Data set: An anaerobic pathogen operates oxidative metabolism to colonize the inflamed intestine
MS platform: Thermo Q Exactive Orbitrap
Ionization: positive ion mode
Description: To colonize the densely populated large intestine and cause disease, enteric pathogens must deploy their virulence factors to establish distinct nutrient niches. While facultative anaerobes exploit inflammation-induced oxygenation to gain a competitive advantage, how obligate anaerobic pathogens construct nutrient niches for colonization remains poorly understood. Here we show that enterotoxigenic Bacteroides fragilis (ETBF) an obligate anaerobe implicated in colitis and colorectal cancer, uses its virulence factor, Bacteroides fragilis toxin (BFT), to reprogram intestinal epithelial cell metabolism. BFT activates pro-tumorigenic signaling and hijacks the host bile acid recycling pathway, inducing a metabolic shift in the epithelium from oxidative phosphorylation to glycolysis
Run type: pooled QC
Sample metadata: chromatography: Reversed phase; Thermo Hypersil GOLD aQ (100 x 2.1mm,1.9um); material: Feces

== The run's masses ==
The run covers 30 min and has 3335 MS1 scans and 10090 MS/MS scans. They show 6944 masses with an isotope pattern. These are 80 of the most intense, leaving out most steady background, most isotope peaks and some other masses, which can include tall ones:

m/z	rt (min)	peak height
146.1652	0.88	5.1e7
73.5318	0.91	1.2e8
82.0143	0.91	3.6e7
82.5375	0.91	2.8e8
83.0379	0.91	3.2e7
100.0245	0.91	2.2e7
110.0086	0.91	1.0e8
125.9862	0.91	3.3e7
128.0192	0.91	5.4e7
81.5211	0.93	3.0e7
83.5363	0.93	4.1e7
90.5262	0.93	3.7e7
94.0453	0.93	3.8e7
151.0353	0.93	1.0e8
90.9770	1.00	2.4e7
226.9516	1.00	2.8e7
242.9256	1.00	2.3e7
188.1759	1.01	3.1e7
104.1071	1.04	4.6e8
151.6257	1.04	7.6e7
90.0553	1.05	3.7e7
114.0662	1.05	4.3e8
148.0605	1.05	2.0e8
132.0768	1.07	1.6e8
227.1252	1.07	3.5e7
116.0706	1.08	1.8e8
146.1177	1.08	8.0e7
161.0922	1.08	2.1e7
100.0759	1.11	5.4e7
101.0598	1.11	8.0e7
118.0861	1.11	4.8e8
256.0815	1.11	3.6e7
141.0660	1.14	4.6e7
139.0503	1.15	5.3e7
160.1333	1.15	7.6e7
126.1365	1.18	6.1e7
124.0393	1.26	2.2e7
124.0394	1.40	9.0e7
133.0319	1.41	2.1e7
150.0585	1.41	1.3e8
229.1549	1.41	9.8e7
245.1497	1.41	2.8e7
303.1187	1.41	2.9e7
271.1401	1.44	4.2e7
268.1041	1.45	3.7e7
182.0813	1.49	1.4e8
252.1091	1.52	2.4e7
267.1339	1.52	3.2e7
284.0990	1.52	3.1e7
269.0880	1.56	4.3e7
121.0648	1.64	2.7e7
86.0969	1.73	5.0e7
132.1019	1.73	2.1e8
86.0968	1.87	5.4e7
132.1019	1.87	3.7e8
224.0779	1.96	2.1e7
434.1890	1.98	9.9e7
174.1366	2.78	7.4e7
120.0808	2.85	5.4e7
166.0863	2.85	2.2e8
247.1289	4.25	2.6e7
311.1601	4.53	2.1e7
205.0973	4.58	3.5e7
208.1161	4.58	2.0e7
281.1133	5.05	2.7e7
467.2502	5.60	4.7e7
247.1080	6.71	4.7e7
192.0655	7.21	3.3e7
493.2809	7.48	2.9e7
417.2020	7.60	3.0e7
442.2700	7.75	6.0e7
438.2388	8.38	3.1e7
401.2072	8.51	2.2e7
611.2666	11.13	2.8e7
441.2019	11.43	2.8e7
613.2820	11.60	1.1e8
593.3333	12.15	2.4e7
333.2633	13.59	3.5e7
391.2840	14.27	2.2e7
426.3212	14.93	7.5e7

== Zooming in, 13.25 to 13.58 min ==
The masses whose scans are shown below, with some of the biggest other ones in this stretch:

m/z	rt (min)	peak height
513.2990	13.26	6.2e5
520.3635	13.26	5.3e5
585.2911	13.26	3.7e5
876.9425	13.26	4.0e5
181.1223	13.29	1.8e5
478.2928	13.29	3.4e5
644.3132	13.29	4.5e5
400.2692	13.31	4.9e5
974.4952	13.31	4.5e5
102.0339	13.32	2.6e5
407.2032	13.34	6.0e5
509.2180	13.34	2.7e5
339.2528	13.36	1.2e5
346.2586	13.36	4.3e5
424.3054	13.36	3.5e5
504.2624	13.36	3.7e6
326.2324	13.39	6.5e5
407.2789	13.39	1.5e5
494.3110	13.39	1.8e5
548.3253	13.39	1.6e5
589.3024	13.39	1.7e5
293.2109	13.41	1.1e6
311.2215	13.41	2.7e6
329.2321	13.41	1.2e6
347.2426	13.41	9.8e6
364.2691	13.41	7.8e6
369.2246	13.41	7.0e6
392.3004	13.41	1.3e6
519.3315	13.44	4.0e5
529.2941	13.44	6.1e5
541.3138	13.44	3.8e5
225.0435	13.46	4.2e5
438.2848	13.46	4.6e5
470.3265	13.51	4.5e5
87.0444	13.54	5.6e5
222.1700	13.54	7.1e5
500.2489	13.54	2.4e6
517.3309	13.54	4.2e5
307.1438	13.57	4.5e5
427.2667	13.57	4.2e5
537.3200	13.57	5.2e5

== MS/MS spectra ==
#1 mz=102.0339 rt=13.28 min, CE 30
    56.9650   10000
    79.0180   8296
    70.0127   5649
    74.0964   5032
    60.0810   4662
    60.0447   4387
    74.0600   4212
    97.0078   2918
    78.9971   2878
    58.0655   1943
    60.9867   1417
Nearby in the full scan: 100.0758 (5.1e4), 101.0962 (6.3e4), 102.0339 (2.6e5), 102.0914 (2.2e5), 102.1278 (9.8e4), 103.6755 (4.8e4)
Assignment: Formula: undetermined. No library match. The spectrum may be mixed.

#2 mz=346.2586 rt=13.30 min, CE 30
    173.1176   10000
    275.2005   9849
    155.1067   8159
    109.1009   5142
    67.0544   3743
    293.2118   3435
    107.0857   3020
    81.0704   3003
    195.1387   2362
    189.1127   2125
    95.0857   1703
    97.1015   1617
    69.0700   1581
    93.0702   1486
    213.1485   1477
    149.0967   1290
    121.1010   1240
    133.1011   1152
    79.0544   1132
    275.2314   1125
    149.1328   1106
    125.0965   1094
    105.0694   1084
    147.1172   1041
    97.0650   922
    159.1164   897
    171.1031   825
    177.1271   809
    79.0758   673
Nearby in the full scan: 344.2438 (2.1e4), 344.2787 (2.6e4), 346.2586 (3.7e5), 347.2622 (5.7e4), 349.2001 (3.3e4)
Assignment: Likely formula C18H32O5 ([M+NH4]+, ion C18H36NO5+).
Assigned peaks: 67.0544 = C5H7+; 69.0700 = C5H9+; 79.0544 = C6H7+; 81.0704 = C6H9+; 93.0702 = C7H9+; 95.0857 = C7H11+; 97.0650 = C6H9O+; 97.1015 = C7H13+; 105.0694 = C8H9+; 107.0857 = C8H11+; 109.1009 = C8H13+; 121.1010 = C9H13+; 125.0965 = C8H13O+; 133.1011 = C10H13+; 147.1172 = C11H15+; 149.0967 = C10H13O+; 149.1328 = C11H17+; 155.1067 = C9H15O2+; 159.1164 = C12H15+; 173.1176 = C9H17O3+; 177.1271 = C12H17O+; 189.1127 = C9H17O4+; 213.1485 = C12H21O3+; 275.2005 = C18H27O2+; 293.2118 = C18H29O3+

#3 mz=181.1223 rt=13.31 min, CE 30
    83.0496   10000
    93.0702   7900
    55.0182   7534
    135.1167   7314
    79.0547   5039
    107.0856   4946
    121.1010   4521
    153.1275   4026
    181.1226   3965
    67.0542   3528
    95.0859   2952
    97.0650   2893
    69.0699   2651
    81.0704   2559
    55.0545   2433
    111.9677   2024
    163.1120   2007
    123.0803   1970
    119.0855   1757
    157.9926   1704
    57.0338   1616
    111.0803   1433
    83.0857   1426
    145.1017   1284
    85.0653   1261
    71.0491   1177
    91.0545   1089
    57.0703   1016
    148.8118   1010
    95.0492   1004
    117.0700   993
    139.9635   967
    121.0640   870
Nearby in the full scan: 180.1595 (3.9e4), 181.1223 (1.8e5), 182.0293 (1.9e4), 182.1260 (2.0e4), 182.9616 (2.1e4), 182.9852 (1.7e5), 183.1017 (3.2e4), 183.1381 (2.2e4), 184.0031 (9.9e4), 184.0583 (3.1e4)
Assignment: The ion is C11H17O2+.
Assigned peaks: 55.0182 = C3H3O+; 55.0545 = C4H7+; 57.0338 = C3H5O+; 57.0703 = C4H9+; 67.0542 = C5H7+; 69.0699 = C5H9+; 71.0491 = C4H7O+; 79.0547 = C6H7+; 81.0704 = C6H9+; 83.0496 = C5H7O+; 83.0857 = C6H11+; 85.0653 = C5H9O+; 91.0545 = C7H7+; 93.0702 = C7H9+; 95.0492 = C6H7O+; 95.0859 = C7H11+; 97.0650 = C6H9O+; 107.0856 = C8H11+; 111.0803 = C7H11O+; 117.0700 = C9H9+; 119.0855 = C9H11+; 121.0640 = C8H9O+; 121.1010 = C9H13+; 123.0803 = C8H11O+; 135.1167 = C10H15+; 145.1017 = C11H13+; 153.1275 = C10H17O+; 163.1120 = C11H15O+; 181.1226 = C11H17O2+ precursor

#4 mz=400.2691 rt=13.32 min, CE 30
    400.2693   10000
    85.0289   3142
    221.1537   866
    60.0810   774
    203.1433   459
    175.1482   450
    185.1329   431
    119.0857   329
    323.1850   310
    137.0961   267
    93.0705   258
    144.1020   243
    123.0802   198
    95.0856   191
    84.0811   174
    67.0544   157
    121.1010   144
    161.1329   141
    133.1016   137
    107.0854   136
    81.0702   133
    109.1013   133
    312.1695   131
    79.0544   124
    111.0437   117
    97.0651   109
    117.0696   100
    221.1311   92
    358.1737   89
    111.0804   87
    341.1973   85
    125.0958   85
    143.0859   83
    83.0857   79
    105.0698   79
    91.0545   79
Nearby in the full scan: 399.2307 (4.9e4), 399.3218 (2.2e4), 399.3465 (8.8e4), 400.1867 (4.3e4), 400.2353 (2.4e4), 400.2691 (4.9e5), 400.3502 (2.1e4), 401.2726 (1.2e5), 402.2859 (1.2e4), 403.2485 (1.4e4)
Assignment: Fragments are those of a acylcarnitine. Mass fits CAR 14:2;O2, C21H37NO6, as [M+H]+. The places of the oxygens and of any double bond are not determined.
Assigned peaks: 60.0810 = C3H10N+; 67.0544 = C5H7+; 81.0702 = C6H9+; 84.0811 = C5H10N+; 85.0289 = C4H5O2+; 93.0705 = C7H9+; 95.0856 = C7H11+; 107.0854 = C8H11+; 109.1013 = C8H13+; 119.0857 = C9H11+; 121.1010 = C9H13+; 123.0802 = C8H11O+; 133.1016 = C10H13+; 137.0961 = C9H13O+; 144.1020 = C7H14NO2+; 161.1329 = C12H17+; 175.1482 = C13H19+; 185.1329 = C14H17+; 203.1433 = C14H19O+; 221.1537 = C14H21O2+; 323.1850 = C18H27O5+; 400.2693 = C21H38NO6+ precursor

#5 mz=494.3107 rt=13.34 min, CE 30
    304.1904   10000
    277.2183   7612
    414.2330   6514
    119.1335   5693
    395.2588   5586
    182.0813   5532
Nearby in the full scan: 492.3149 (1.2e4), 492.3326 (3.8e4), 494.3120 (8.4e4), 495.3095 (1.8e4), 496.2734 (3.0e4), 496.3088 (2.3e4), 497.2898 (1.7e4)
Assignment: Best ion formula, uncertain: C27H44NO7+. This scan alone may not settle the call.
Assigned peaks: 182.0813 = C9H12NO3+; 304.1904 = C18H26NO3+; 395.2588 = C26H35O3+

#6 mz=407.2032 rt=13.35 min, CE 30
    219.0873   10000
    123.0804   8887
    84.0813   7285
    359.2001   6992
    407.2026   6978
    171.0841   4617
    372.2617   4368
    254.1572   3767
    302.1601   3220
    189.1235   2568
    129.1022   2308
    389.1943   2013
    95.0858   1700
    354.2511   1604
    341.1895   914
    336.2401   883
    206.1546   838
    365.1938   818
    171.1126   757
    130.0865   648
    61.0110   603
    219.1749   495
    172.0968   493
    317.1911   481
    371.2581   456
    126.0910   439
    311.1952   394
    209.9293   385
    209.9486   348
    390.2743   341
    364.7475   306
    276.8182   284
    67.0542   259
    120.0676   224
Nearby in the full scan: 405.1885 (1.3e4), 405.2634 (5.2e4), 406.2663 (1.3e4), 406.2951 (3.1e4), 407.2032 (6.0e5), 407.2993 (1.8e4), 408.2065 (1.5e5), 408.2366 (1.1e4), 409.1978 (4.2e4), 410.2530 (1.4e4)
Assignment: Likely formula C18H34N2O4S2 ([M+H]+, ion C18H35N2O4S2+). Class: Carboxylic acids and derivatives.
Possible structures for C18H34N2O4S2 [M+H]+ (probability): CSCCC(CCCCC(=O)NCCCCC(NC(C)=O)C(=O)O)SC (in silico) (12%); not listed (88%)
Assigned peaks: 61.0110 = C2H5S+; 84.0813 = C5H10N+; 95.0858 = C7H11+; 123.0804 = C8H11O+; 126.0910 = C7H12NO+; 129.1022 = C6H13N2O+; 130.0865 = C6H12NO2+; 171.0841 = C9H15OS+; 171.1126 = C8H15N2O2+; 172.0968 = C8H14NO3+; 189.1235 = C8H17N2O3+; 206.1546 = C13H20NO+; 219.0873 = C10H19OS2+; 219.1749 = C15H23O+; 254.1572 = C14H24NOS+; 302.1601 = C15H28NOS2+; 341.1895 = C17H29N2O3S+; 359.2001 = C17H31N2O4S+; 365.1938 = C16H33N2O3S2+; 389.1943 = C18H33N2O3S2+; 407.2026 = C18H35N2O4S2+ precursor

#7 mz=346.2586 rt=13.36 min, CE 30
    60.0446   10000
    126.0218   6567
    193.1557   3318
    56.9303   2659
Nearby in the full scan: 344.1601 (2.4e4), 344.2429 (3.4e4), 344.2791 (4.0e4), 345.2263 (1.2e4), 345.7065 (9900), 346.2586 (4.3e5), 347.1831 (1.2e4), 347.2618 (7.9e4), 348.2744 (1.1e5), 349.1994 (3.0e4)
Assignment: The ion is C18H36NO5+. This scan alone may not settle the call. Some main peaks are unassigned, so the spectrum may be mixed.

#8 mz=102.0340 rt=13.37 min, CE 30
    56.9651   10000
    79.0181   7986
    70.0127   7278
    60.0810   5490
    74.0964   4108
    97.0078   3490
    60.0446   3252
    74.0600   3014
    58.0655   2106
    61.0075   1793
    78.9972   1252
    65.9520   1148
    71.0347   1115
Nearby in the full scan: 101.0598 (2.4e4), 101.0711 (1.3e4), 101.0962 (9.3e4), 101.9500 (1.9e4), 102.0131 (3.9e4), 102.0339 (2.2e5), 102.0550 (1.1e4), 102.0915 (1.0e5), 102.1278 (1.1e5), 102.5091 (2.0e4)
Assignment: Formula: undetermined. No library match. The spectrum may be mixed.

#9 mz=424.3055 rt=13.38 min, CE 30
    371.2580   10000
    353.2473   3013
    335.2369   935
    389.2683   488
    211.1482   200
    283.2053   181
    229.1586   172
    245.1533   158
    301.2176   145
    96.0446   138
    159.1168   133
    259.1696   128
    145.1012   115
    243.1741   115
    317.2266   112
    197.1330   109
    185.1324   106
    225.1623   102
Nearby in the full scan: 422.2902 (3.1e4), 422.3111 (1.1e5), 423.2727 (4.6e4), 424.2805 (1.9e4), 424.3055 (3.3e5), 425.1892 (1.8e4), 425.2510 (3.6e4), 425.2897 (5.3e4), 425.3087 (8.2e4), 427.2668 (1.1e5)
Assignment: The ion is C24H42NO5+.
Assigned peaks: 335.2369 = C24H31O+; 353.2473 = C24H33O2+; 371.2580 = C24H35O3+; 389.2683 = C24H37O4+

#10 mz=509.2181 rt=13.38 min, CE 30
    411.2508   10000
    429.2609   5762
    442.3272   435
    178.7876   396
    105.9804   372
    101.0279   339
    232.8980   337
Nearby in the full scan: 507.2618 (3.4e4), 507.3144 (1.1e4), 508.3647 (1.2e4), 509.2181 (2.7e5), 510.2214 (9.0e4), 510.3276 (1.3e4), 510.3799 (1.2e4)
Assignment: Best ion formula, uncertain: C24H38NaO8S+.
Assigned peaks: 411.2508 = C24H36NaO4+; 429.2609 = C24H38NaO5+

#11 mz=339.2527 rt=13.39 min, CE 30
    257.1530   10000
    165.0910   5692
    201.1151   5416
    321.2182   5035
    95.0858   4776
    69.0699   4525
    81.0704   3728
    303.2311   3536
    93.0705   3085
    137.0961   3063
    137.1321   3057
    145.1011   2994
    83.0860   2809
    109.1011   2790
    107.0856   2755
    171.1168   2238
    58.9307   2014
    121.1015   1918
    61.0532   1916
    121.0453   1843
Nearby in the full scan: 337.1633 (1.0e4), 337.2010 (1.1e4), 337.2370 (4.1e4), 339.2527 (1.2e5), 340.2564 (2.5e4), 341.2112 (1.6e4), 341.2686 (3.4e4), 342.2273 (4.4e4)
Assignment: Best ion formula, uncertain: C20H35O4+.
Assigned peaks: 69.0699 = C5H9+; 81.0704 = C6H9+; 83.0860 = C6H11+; 93.0705 = C7H9+; 95.0858 = C7H11+; 107.0856 = C8H11+; 109.1011 = C8H13+; 121.1015 = C9H13+; 137.0961 = C9H13O+; 137.1321 = C10H17+; 145.1011 = C11H13+; 165.0910 = C10H13O2+; 171.1168 = C13H15+; 303.2311 = C20H31O2+

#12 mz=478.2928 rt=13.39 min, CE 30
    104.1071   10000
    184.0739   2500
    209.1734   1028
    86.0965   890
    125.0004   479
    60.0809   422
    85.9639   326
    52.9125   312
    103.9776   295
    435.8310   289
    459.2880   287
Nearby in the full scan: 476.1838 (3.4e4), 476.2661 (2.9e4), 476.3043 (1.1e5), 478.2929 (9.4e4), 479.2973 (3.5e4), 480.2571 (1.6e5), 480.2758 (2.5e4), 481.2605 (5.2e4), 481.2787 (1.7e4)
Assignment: Likely formula C23H44NO7P ([M+H]+, ion C23H45NO7P+).
Assigned peaks: 60.0809 = C3H10N+; 86.0965 = C5H12N+; 104.1071 = C5H14NO+; 125.0004 = C2H6O4P+; 184.0739 = C5H15NO4P+

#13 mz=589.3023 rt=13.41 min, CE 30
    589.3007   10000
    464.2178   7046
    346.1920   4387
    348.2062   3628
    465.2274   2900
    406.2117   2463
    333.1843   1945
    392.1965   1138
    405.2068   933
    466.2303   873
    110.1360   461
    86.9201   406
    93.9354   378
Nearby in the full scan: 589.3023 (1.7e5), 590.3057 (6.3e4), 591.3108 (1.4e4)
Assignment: Likely formula C33H40N4O6 ([M+H]+, ion C33H41N4O6+).
Possible structures for C33H40N4O6 [M+H]+ (probability): CC=C1C(=CC2=NC(=Cc3[nH]c(CC4NC(=O)C(CC)=C4C)c(C)c3CCC(=O)O)C(CCC(=O)O)=C2C)NC(=O)C1C (in silico) (10%); not listed (90%)
Assigned peaks: 333.1843 = C23H25O2+; 346.1920 = C22H24N3O+; 348.2062 = C22H26N3O+; 392.1965 = C23H26N3O3+; 405.2068 = C26H29O4+; 406.2117 = C24H28N3O3+; 464.2178 = C26H30N3O5+; 465.2274 = C28H33O6+; 589.3007 = C33H41N4O6+ precursor

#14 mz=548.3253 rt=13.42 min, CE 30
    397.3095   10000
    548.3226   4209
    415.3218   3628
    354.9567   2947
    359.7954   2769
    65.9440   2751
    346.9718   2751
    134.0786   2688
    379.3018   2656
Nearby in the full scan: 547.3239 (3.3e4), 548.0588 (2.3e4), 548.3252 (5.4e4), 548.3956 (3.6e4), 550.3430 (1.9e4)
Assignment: Best ion formula, uncertain: C27H50NO8S+. The spectrum may be mixed.

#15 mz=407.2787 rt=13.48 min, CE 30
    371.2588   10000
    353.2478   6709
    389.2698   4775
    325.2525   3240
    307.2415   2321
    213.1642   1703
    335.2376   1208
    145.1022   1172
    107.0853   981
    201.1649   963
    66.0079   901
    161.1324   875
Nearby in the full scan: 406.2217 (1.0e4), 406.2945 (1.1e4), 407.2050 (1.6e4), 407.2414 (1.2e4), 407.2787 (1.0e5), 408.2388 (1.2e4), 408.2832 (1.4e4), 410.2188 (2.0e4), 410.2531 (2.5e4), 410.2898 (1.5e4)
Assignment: The ion is C24H39O5+.
Assigned peaks: 107.0853 = C8H11+; 145.1022 = C11H13+; 161.1324 = C12H17+; 201.1649 = C15H21+; 213.1642 = C16H21+; 307.2415 = C23H31+; 325.2525 = C23H33O+; 335.2376 = C24H31O+; 353.2478 = C24H33O2+; 371.2588 = C24H35O3+; 389.2698 = C24H37O4+

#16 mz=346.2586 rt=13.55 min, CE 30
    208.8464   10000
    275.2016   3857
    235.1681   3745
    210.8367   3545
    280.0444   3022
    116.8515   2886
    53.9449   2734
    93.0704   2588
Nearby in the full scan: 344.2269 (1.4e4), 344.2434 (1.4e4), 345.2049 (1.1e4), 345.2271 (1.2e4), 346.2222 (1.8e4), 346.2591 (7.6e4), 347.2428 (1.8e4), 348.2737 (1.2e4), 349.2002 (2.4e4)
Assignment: The ion is C18H36NO5+. This scan alone may not settle the call. Some main peaks are unassigned, so the spectrum may be mixed.

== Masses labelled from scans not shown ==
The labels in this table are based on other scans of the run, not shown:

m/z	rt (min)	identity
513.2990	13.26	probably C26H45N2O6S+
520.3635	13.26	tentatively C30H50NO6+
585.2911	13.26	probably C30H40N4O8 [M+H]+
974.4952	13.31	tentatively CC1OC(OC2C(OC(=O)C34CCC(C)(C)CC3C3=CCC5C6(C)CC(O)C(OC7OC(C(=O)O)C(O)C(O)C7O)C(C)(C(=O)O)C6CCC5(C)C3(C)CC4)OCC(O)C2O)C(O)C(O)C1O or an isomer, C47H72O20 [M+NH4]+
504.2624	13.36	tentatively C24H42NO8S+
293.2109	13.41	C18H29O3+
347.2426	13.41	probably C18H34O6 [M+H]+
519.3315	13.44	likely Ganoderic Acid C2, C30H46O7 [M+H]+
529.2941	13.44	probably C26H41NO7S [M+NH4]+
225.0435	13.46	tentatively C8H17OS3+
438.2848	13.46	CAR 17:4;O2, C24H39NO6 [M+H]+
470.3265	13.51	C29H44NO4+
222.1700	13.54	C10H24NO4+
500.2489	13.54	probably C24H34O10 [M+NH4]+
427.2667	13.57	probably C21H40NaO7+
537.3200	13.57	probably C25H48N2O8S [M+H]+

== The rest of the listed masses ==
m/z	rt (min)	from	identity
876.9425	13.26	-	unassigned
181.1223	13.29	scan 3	C11H17O2+
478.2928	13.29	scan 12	probably C23H44NO7P [M+H]+
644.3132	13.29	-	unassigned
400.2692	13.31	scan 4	CAR 14:2;O2, C21H37NO6 [M+H]+
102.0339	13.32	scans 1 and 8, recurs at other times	unassigned (perhaps background, or a peak's tail)
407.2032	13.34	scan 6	probably C18H34N2O4S2 [M+H]+
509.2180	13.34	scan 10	tentatively C24H38NaO8S+
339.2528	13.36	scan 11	tentatively C20H35O4+
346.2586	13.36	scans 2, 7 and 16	probably C18H32O5 [M+NH4]+
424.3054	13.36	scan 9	C24H42NO5+
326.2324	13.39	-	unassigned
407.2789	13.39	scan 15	C24H39O5+
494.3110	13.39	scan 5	tentatively C27H44NO7+
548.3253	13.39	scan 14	tentatively C27H50NO8S+ (the spectrum may be mixed)
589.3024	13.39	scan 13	probably C33H40N4O6 [M+H]+
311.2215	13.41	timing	probably [M+H-2H2O]+ of the molecule that gives 347.2426 (C18H34O6)
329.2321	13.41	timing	probably [M+H-H2O]+ of the molecule that gives 347.2426 (C18H34O6)
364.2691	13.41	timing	probably [M+NH4]+ of the molecule that gives 347.2426 (C18H34O6)
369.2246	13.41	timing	probably [M+Na]+ of the molecule that gives 347.2426 (C18H34O6)
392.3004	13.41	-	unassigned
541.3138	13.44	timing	probably [M+Na]+ of the molecule that gives 519.3315 (likely Ganoderic Acid C2)
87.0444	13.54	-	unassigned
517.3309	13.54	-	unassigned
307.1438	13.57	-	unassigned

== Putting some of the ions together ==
- At 13.41 min, 5 masses probably come from one molecule, C18H34O6: 347.2426 [M+H]+, 369.2246 [M+Na]+, 364.2691 [M+NH4]+, 329.2321 [M+H-H2O]+ and 311.2215 [M+H-2H2O]+.
- At 13.44 min, 2 masses probably come from one molecule, likely Ganoderic Acid C2 (C30H46O7): 519.3315 [M+H]+ and 541.3138 [M+Na]+.